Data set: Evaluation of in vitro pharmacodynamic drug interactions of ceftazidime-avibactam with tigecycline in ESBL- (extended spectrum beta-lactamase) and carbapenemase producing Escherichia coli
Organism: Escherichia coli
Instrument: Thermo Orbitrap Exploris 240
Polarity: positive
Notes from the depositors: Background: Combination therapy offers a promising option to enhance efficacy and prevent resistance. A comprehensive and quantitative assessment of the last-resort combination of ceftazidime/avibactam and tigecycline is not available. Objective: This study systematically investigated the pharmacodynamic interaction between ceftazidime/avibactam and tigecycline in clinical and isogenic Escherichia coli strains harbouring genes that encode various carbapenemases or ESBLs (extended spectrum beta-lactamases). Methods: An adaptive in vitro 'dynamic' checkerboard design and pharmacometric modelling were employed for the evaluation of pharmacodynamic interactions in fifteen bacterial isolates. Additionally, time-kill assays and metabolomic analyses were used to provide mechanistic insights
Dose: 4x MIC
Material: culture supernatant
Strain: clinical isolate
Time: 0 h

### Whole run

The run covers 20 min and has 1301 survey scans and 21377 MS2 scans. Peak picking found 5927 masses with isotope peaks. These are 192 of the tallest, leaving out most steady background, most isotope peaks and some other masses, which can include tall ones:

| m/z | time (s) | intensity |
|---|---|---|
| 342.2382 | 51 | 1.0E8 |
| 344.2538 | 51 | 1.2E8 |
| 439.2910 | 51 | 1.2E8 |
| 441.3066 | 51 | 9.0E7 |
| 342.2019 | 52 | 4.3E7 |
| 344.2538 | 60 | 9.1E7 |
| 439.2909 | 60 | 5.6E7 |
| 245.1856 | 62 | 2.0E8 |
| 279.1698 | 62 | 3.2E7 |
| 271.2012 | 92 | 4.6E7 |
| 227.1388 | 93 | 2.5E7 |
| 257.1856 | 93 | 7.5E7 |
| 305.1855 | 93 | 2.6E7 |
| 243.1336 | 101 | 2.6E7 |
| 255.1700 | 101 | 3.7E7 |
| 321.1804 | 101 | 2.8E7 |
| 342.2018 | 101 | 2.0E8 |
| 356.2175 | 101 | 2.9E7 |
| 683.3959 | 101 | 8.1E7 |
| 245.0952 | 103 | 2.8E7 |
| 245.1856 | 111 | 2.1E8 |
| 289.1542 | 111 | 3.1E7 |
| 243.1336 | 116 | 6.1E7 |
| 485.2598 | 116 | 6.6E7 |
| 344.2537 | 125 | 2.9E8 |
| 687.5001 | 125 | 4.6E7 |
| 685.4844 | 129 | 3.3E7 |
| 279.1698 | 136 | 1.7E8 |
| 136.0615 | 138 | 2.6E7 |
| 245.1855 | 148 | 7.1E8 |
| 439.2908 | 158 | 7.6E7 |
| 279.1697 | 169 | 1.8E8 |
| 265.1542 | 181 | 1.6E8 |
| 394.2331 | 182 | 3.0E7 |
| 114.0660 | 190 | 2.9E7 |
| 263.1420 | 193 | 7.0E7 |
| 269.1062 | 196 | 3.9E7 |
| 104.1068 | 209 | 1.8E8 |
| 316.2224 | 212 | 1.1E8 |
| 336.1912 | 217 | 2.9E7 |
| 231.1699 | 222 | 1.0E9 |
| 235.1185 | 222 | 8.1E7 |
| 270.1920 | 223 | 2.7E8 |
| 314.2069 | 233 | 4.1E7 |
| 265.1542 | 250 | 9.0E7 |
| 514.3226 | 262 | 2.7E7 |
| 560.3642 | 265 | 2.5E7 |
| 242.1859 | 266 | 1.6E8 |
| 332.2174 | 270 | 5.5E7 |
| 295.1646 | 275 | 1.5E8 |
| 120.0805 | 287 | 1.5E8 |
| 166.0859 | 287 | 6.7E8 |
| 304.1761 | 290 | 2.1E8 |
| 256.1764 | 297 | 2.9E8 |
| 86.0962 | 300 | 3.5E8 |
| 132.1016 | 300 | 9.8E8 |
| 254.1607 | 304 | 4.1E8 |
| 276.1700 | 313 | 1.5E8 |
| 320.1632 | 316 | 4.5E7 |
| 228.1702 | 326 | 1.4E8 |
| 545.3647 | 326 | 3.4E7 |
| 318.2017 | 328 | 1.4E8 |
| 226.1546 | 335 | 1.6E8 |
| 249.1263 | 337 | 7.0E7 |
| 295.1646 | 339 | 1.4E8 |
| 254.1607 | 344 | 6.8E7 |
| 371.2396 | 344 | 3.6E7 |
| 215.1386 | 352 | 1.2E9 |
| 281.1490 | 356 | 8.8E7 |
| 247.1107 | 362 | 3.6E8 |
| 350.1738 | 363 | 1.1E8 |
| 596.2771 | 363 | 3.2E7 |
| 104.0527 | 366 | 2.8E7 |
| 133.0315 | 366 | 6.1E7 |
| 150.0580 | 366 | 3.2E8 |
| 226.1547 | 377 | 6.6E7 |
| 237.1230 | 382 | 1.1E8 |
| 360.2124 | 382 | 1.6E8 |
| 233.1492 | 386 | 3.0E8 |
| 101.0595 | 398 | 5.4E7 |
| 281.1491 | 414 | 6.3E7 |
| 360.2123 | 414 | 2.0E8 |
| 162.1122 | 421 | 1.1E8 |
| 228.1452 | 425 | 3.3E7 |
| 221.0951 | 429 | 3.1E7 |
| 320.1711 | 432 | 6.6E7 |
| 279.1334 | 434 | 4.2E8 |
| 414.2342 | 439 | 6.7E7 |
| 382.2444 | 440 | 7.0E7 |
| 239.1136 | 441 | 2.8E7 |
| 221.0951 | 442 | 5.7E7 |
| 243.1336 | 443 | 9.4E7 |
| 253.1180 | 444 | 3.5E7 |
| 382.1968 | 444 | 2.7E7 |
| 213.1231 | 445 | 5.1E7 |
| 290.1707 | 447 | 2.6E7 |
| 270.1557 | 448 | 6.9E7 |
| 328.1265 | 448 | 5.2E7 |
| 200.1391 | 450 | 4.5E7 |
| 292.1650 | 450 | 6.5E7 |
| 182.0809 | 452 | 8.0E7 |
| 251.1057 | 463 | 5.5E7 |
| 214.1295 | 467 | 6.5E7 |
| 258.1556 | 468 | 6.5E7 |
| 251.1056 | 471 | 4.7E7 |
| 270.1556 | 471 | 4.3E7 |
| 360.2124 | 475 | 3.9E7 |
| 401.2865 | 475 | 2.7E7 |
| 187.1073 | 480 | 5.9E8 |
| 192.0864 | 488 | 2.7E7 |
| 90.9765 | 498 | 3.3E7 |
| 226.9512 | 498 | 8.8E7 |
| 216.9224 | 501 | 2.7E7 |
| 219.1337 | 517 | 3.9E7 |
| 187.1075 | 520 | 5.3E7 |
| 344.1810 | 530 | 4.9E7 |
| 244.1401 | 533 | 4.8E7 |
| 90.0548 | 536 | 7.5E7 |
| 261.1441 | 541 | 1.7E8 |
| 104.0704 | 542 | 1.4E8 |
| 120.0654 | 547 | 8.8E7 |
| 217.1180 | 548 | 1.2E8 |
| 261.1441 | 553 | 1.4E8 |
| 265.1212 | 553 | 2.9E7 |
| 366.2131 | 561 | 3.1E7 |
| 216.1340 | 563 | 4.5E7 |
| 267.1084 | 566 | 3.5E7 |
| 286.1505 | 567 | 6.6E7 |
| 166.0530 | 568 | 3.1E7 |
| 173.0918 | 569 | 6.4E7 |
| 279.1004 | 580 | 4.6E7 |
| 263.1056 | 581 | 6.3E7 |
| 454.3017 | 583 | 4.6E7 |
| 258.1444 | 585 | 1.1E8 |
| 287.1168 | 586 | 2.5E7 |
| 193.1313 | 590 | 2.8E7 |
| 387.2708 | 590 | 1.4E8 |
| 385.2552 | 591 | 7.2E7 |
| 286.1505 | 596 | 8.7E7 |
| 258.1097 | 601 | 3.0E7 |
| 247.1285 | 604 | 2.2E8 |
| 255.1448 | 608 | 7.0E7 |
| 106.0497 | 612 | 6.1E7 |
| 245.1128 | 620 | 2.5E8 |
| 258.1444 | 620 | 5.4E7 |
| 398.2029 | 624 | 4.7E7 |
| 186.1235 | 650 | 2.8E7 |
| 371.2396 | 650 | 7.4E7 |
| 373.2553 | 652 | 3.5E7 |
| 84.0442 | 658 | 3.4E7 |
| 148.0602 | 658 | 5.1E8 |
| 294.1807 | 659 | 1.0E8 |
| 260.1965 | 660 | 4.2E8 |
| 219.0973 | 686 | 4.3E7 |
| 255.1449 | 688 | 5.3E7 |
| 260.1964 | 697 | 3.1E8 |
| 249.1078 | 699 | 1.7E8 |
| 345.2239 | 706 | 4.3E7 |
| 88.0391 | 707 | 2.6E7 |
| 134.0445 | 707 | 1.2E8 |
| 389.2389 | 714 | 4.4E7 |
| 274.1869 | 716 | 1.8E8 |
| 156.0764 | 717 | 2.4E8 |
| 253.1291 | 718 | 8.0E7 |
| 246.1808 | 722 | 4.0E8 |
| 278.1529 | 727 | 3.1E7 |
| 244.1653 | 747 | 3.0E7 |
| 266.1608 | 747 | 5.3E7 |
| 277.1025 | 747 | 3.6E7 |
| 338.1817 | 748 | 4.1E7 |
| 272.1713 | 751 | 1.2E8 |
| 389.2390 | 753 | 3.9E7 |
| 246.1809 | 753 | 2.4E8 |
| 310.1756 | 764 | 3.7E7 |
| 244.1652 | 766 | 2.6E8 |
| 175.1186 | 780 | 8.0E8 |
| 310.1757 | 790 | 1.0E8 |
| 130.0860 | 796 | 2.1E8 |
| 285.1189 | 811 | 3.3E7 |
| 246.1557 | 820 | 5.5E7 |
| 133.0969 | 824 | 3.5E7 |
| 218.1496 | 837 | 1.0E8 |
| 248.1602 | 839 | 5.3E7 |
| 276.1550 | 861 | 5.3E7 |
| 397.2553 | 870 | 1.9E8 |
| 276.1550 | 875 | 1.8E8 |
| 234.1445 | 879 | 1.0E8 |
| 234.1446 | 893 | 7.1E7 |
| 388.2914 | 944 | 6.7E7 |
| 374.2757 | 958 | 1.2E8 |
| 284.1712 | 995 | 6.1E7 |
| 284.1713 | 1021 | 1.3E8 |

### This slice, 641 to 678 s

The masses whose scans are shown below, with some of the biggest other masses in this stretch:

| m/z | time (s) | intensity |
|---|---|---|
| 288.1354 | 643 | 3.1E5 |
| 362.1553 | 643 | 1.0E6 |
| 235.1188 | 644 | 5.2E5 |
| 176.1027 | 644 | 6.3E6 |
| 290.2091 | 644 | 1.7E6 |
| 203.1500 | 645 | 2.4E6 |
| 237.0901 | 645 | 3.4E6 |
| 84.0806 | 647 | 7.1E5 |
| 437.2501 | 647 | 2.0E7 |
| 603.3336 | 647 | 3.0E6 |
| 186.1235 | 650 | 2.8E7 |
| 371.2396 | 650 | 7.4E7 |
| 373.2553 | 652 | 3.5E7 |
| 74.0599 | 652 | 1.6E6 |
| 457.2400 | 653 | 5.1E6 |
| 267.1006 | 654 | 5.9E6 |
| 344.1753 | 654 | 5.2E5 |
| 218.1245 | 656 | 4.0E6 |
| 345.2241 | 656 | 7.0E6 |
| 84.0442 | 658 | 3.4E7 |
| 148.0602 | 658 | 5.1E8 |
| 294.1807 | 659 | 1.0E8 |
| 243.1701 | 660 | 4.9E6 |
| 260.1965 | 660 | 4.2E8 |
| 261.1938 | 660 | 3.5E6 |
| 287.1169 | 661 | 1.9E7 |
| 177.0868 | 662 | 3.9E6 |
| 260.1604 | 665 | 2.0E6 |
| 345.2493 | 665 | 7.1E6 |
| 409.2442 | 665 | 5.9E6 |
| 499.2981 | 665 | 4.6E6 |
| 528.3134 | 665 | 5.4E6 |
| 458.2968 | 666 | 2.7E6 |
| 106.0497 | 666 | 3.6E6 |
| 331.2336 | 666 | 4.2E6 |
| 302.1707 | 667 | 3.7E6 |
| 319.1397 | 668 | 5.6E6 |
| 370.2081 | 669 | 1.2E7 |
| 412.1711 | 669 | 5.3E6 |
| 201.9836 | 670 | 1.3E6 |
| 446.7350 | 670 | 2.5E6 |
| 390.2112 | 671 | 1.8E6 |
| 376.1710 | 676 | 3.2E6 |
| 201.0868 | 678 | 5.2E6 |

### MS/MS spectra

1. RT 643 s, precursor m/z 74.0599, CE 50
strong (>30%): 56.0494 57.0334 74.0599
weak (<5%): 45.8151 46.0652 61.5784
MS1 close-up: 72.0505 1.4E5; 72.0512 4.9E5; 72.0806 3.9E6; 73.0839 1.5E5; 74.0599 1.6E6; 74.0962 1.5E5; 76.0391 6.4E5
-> The ion is C3H8NO+. May be an in-source fragment.
Assigned peaks: 56.0494 C3H6N+ (H2O lost) | 57.0334 C3H5O+ (NH3 lost) | 74.0599 precursor

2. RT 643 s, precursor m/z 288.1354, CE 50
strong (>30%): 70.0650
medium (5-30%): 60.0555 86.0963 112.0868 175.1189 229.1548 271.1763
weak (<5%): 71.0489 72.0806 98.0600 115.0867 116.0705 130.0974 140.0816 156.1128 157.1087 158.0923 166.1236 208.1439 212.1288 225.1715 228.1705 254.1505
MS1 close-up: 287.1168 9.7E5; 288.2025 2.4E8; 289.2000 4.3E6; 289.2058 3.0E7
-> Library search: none. Candidate ion formulas, none certain: C14H23ClNO3+, score 0.08. Fragments with one fitting formula: 112.0868 C5H10N3+, 86.0963 C5H12N+, 70.0650 C4H8N+. Possible markers: 70.0650 (proline immonium). The spectrum may be mixed.

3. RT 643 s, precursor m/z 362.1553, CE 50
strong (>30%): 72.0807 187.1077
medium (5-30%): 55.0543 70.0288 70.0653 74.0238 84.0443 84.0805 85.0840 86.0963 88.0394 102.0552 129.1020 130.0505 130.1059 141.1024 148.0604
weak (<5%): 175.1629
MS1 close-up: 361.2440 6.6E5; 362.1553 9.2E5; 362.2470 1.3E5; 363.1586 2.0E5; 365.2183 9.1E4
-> Ion C14H24N3O8+, likely [M+H]+ of C14H23N3O8; structure open.
Assigned peaks: 55.0543 C4H7+ | 70.0288 C3H4NO+ | 70.0653 C4H8N+ | 72.0807 C4H10N+ | 74.0238 C2H4NO2+ | 84.0443 C4H6NO+ | 84.0805 C5H10N+ | 86.0963 C5H12N+ | 88.0394 C3H6NO2+ | 102.0552 C4H8NO2+ | 129.1020 C6H13N2O+ | 130.0505 C5H8NO3+ | 141.1024 C7H13N2O+ | 148.0604 C5H10NO4+ | 187.1077 C8H15N2O3+ (C6H9NO5 lost)
Ranked candidates for C14H23N3O8 [M+H]+: Val-Asp-Glu, CC(C)C(N)C(=O)NC(CC(=O)O)C(=O)NC(CCC(=O)O)C(=O)O: 0.16 | Asp-Val-Glu, CC(C)C(NC(=O)C(N)CC(=O)O)C(=O)NC(CCC(=O)O)C(=O)O: 0.09 | Val-Glu-Asp, CC(C)C(N)C(=O)NC(CCC(=O)O)C(=O)NC(CC(=O)O)C(=O)O: 0.05 | CC(C)C(NC(=O)CC(N)C(=O)O)C(=O)NC(CCC(=O)O)C(=O)O (in silico): 0.03 | none of these: 0.67

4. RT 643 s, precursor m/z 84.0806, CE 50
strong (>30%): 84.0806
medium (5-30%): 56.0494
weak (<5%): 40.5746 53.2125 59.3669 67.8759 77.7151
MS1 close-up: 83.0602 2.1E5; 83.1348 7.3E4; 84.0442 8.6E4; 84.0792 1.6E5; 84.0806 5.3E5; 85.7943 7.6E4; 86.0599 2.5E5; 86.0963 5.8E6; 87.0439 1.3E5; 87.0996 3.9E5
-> The ion is C5H10N+. A better scan would help confirm this.
Assigned peaks: 56.0494 C3H6N+ (C2H4 lost) | 84.0806 precursor
Ranked candidates for C5H11NO [M+H-H2O]+: Prolinol, OCC1CCCN1: 0.16 | none of these: 0.84

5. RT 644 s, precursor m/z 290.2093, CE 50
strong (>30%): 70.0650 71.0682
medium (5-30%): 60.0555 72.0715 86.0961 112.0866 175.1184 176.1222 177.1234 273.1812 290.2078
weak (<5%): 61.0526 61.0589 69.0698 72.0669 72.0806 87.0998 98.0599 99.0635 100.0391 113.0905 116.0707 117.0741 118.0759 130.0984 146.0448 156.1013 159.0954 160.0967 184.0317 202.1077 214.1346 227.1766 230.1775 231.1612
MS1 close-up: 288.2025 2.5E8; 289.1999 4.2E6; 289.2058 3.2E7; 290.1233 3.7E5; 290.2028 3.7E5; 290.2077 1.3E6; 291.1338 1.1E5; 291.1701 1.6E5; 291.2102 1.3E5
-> Ion formula probably C12H26N5O3+. The selected precursor is its M+2 isotope peak.

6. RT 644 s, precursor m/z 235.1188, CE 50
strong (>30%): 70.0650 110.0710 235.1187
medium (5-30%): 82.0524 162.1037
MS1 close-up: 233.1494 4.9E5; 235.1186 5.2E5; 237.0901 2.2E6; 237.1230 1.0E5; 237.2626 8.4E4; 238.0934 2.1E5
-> Likely Cyclo(his-pro), O=C1C(Cc2cnc[nH]2)N=C(O)C2CCCN12 (C11H14N4O2, [M+H]+). Class: Carboxylic acids and derivatives.
Assigned peaks: 70.0650 C4H8N+ pyrrolinium (proline/pyrrolidine immonium) | 110.0710 C5H8N3+ histidine immonium | 235.1187 precursor
Ranked candidates for C11H14N4O2 [M+H]+: Cyclo(his-pro), O=C1C(Cc2cnc[nH]2)N=C(O)C2CCCN12: 0.86 | none of these: 0.14

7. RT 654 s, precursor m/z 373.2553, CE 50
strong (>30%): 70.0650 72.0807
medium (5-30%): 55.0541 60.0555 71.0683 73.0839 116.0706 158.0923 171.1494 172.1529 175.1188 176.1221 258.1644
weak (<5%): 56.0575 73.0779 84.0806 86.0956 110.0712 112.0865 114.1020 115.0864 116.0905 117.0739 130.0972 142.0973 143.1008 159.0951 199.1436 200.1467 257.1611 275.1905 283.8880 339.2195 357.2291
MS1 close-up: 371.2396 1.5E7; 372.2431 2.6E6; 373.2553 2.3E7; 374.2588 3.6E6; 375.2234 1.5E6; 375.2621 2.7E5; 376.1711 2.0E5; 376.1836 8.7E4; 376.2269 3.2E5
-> Ion C16H33N6O4+, likely [M+H]+ of C16H32N6O4; structure open.
Assigned peaks: 55.0541 C4H7+ | 70.0650 C4H8N+ | 72.0807 C4H10N+ | 115.0864 C5H11N2O+ | 116.0706 C5H10NO2+ | 142.0973 C6H12N3O+ | 158.0923 C6H12N3O2+ | 171.1494 C9H19N2O+ | 175.1188 C6H15N4O2+ (C10H18N2O2 lost)
Ranked candidates for C16H32N6O4 [M+H]+: Val-Val-Arg, CC(C)C(N)C(=O)NC(C(=O)NC(CCCN=C(N)N)C(=O)O)C(C)C: 0.18 | none of these: 0.82

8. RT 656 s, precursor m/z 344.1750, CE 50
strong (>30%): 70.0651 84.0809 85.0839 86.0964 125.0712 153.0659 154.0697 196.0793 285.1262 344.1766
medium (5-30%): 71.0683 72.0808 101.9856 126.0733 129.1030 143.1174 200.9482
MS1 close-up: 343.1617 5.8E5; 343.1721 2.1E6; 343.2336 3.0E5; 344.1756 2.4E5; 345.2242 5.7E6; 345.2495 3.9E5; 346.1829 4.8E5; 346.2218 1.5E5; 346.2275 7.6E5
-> The ion is C13H23N6O5+. The selected precursor is its M+1 isotope peak.

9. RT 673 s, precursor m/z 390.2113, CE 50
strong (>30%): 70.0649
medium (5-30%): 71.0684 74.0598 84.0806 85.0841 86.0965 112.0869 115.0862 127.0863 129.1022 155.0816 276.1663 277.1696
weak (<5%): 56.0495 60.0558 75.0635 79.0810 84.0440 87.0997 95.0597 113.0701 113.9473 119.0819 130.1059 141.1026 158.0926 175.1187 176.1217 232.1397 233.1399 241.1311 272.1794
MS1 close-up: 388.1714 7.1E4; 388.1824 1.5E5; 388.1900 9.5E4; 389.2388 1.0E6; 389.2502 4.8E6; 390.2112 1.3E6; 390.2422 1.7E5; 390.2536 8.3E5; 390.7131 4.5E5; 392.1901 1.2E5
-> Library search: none. No formula scored well. Fragments with one fitting formula: 155.0816 C7H11N2O2+, 129.1022 C6H13N2O+, 127.0863 C6H11N2O+, 115.0862 C5H11N2O+, 112.0869 C5H10N3+, 86.0965 C5H12N+, 84.0806 C5H10N+, 74.0598 C3H8NO+, 70.0649 C4H8N+. Possible markers: 84.0806 (lysine or pipecolate immonium), 70.0649 (proline immonium).

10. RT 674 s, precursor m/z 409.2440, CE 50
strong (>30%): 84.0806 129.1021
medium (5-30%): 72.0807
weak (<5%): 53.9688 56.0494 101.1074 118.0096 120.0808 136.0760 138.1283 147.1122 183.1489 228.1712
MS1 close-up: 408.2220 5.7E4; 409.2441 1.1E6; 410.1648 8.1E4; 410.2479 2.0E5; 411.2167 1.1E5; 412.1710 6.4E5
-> Tentatively Lys-Val-Tyr, CC(C)C(NC(=O)C(N)CCCCN)C(=O)NC(Cc1ccc(O)cc1)C(=O)O or a related isomer (C20H32N4O5, [M+H]+).
Assigned peaks: 72.0807 C4H10N+ | 84.0806 C5H10N+ | 129.1021 C6H13N2O+ | 136.0760 C8H10NO+ | 183.1489 C10H19N2O+

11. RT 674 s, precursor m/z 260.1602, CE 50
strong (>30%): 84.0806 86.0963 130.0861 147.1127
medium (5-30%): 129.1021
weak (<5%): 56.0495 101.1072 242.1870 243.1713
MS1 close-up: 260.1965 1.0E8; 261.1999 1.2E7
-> Ion C11H22N3O4+, likely [M+H]+ of C11H21N3O4; structure open. The spectrum may be mixed.
Assigned peaks: 84.0806 C5H10N+ (C6H12N2O4 lost) | 86.0963 C5H12N+ (C6H10N2O4 lost) | 129.1021 C6H13N2O+ (C5H9NO3 lost) | 130.0861 C6H12NO2+ (C5H10N2O2 lost) | 147.1127 C6H15N2O2+ (C5H7NO2 lost)

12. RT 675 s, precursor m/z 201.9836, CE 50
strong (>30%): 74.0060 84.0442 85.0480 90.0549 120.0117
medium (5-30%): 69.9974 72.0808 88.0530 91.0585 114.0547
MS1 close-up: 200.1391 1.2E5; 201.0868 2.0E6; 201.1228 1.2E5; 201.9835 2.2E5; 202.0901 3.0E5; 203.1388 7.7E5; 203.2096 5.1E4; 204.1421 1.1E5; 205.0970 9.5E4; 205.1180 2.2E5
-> Ion formula probably C3H8NO5S2+. A better scan would help confirm this. Much of the strong signal is not assigned to this ion. The spectrum may be mixed.

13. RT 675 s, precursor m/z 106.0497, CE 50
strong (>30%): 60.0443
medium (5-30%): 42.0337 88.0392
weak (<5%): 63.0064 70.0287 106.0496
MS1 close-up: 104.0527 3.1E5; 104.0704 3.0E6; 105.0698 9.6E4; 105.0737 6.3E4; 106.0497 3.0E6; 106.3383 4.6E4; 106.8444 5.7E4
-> Likely SERINE, NC(CO)C(=O)O (C3H7NO3, [M+H]+).
Assigned peaks: 42.0337 C2H4N+ (CH2O2 + H2O lost) | 60.0443 C2H6NO+ (CH2O2 lost) | 88.0392 C3H6NO2+ (H2O lost) | 106.0496 precursor
Ranked candidates for C3H7NO3 [M+H]+: SERINE, NC(CO)C(=O)O: 0.72 | none of these: 0.28

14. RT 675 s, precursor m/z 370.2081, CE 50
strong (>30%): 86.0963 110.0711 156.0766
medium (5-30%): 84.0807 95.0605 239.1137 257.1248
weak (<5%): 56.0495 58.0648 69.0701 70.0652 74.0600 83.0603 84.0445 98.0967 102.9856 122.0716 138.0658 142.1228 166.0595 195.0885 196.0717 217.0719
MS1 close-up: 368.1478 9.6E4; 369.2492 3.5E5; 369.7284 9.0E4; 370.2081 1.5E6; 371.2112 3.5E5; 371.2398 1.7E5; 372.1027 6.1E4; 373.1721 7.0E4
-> Tentatively CCC(C)C(N)C(=O)NC(C(=O)NC(Cc1cnc[nH]1)C(=O)O)C(C)O or a related isomer (C16H27N5O5, [M+H]+). Class: Polypeptides.
Assigned peaks: 74.0600 C3H8NO+ | 84.0807 C5H10N+ | 86.0963 C5H12N+ | 95.0605 C5H7N2+ | 110.0711 C5H8N3+ | 156.0766 C6H10N3O2+ | 239.1137 C10H15N4O3+ (C6H13NO2 lost) | 257.1248 C10H17N4O4+ (C6H11NO lost)
Ranked candidates for C16H27N5O5 [M+H]+: CCC(C)C(N)C(=O)NC(C(=O)NC(Cc1cnc[nH]1)C(=O)O)C(C)O: 0.39 | CC(C)CC(N)C(=O)NC(C(=O)NC(Cc1cnc[nH]1)C(=O)O)C(C)O: 0.03 | none of these: 0.58

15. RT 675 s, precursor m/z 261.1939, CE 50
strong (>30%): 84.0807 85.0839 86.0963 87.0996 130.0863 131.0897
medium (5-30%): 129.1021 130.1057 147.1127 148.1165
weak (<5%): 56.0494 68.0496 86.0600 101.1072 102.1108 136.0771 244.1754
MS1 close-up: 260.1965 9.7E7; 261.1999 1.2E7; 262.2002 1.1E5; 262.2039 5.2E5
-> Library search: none. No formula scored well. Fragments with one fitting formula: 147.1127 C6H15N2O2+, 130.0863 C6H12NO2+, 129.1021 C6H13N2O+, 86.0963 C5H12N+, 84.0807 C5H10N+. Possible markers: 86.0963 (leucine or isoleucine immonium), 84.0807 (lysine or pipecolate immonium). The spectrum may be mixed.

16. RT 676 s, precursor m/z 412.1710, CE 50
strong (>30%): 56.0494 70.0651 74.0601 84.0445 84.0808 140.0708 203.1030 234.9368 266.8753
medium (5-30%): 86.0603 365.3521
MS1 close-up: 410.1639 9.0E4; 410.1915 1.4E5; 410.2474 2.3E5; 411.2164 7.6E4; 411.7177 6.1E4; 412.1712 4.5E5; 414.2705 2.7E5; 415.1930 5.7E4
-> Ion C18H26N3O8+, likely [M+H]+ of C18H25N3O8; structure open.
Assigned peaks: 56.0494 C3H6N+ | 70.0651 C4H8N+ | 74.0601 C3H8NO+ | 84.0445 C4H6NO+ | 84.0808 C5H10N+ | 86.0603 C4H8NO+ | 140.0708 C7H10NO2+ | 203.1030 C8H15N2O4+
Ranked candidates for C18H25N3O8 [M+H]+: Thr-Glu-Tyr, CC(O)C(N)C(=O)NC(CCC(=O)O)C(=O)NC(Cc1ccc(O)cc1)C(=O)O: 0.08 | Glu-Thr-Tyr, CC(O)C(NC(=O)C(N)CCC(=O)O)C(=O)NC(Cc1ccc(O)cc1)C(=O)O: 0.05 | none of these: 0.87

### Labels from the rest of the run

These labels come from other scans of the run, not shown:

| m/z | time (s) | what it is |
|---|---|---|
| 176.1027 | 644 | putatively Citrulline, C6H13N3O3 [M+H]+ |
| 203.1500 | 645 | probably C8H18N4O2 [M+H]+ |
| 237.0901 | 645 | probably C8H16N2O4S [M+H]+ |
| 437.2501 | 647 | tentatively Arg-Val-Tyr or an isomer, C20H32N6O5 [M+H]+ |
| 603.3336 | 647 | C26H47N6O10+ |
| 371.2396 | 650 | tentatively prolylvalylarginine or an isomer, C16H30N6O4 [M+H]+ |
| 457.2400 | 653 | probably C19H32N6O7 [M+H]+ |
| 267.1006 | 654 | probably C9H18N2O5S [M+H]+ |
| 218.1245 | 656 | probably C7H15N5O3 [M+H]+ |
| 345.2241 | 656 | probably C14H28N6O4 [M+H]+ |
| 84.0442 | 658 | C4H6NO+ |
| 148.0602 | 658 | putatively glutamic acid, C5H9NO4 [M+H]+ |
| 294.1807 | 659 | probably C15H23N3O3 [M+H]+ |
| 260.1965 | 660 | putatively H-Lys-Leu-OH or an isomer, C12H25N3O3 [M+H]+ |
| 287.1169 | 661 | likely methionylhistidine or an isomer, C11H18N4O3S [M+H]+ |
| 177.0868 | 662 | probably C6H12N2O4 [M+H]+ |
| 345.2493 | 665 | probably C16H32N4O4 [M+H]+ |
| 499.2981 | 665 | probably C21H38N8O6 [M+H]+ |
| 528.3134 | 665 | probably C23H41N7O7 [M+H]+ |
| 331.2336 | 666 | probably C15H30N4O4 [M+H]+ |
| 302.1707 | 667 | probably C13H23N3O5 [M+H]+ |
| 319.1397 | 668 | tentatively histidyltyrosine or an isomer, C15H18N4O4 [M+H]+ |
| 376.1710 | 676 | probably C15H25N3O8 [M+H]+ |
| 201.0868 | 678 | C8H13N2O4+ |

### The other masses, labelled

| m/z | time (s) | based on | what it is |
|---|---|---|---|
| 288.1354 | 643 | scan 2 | not assigned |
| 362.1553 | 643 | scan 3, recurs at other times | probably C14H23N3O8 [M+H]+ (perhaps background, or a peak's tail) |
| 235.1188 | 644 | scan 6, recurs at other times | likely Cyclo(his-pro), C11H14N4O2 [M+H]+ (perhaps background, or a peak's tail) |
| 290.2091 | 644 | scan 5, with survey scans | probably an isotope peak of 288.2025 |
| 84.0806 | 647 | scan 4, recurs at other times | probably C5H10N+ (perhaps background, or a peak's tail) |
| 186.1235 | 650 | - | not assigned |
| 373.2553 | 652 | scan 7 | probably C16H32N6O4 [M+H]+ |
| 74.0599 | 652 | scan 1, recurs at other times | C3H8NO+ (perhaps background, or a peak's tail) |
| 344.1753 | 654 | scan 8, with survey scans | probably an isotope peak of 343.1720 |
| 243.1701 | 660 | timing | probably [M+H-NH3]+ of the molecule that gives 260.1965 (putatively H-Lys-Leu-OH or an isomer) |
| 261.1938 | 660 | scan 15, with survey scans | probably an isotope peak of 260.1965 |
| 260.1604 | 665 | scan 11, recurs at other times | probably C11H21N3O4 [M+H]+ (the spectrum may be mixed) (perhaps background, or a peak's tail) |
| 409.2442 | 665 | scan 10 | tentatively Lys-Val-Tyr or an isomer, C20H32N4O5 [M+H]+ |
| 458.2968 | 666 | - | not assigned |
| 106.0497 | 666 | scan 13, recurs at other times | likely SERINE, C3H7NO3 [M+H]+ (perhaps background, or a peak's tail) |
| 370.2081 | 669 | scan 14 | tentatively CCC(C)C(N)C(=O)NC(C(=O)NC(Cc1cnc[nH]1)C(=O)O)C(C)O or an isomer, C16H27N5O5 [M+H]+ |
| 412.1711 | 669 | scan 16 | probably C18H25N3O8 [M+H]+ |
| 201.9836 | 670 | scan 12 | tentatively C3H8NO5S2+ (the spectrum may be mixed) |
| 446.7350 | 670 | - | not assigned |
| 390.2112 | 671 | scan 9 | not assigned |

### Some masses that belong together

- At 660 s, 2 masses probably come from one molecule, putatively H-Lys-Leu-OH or an isomer (C12H25N3O3): 260.1965 [M+H]+ and 243.1701 [M+H-NH3]+.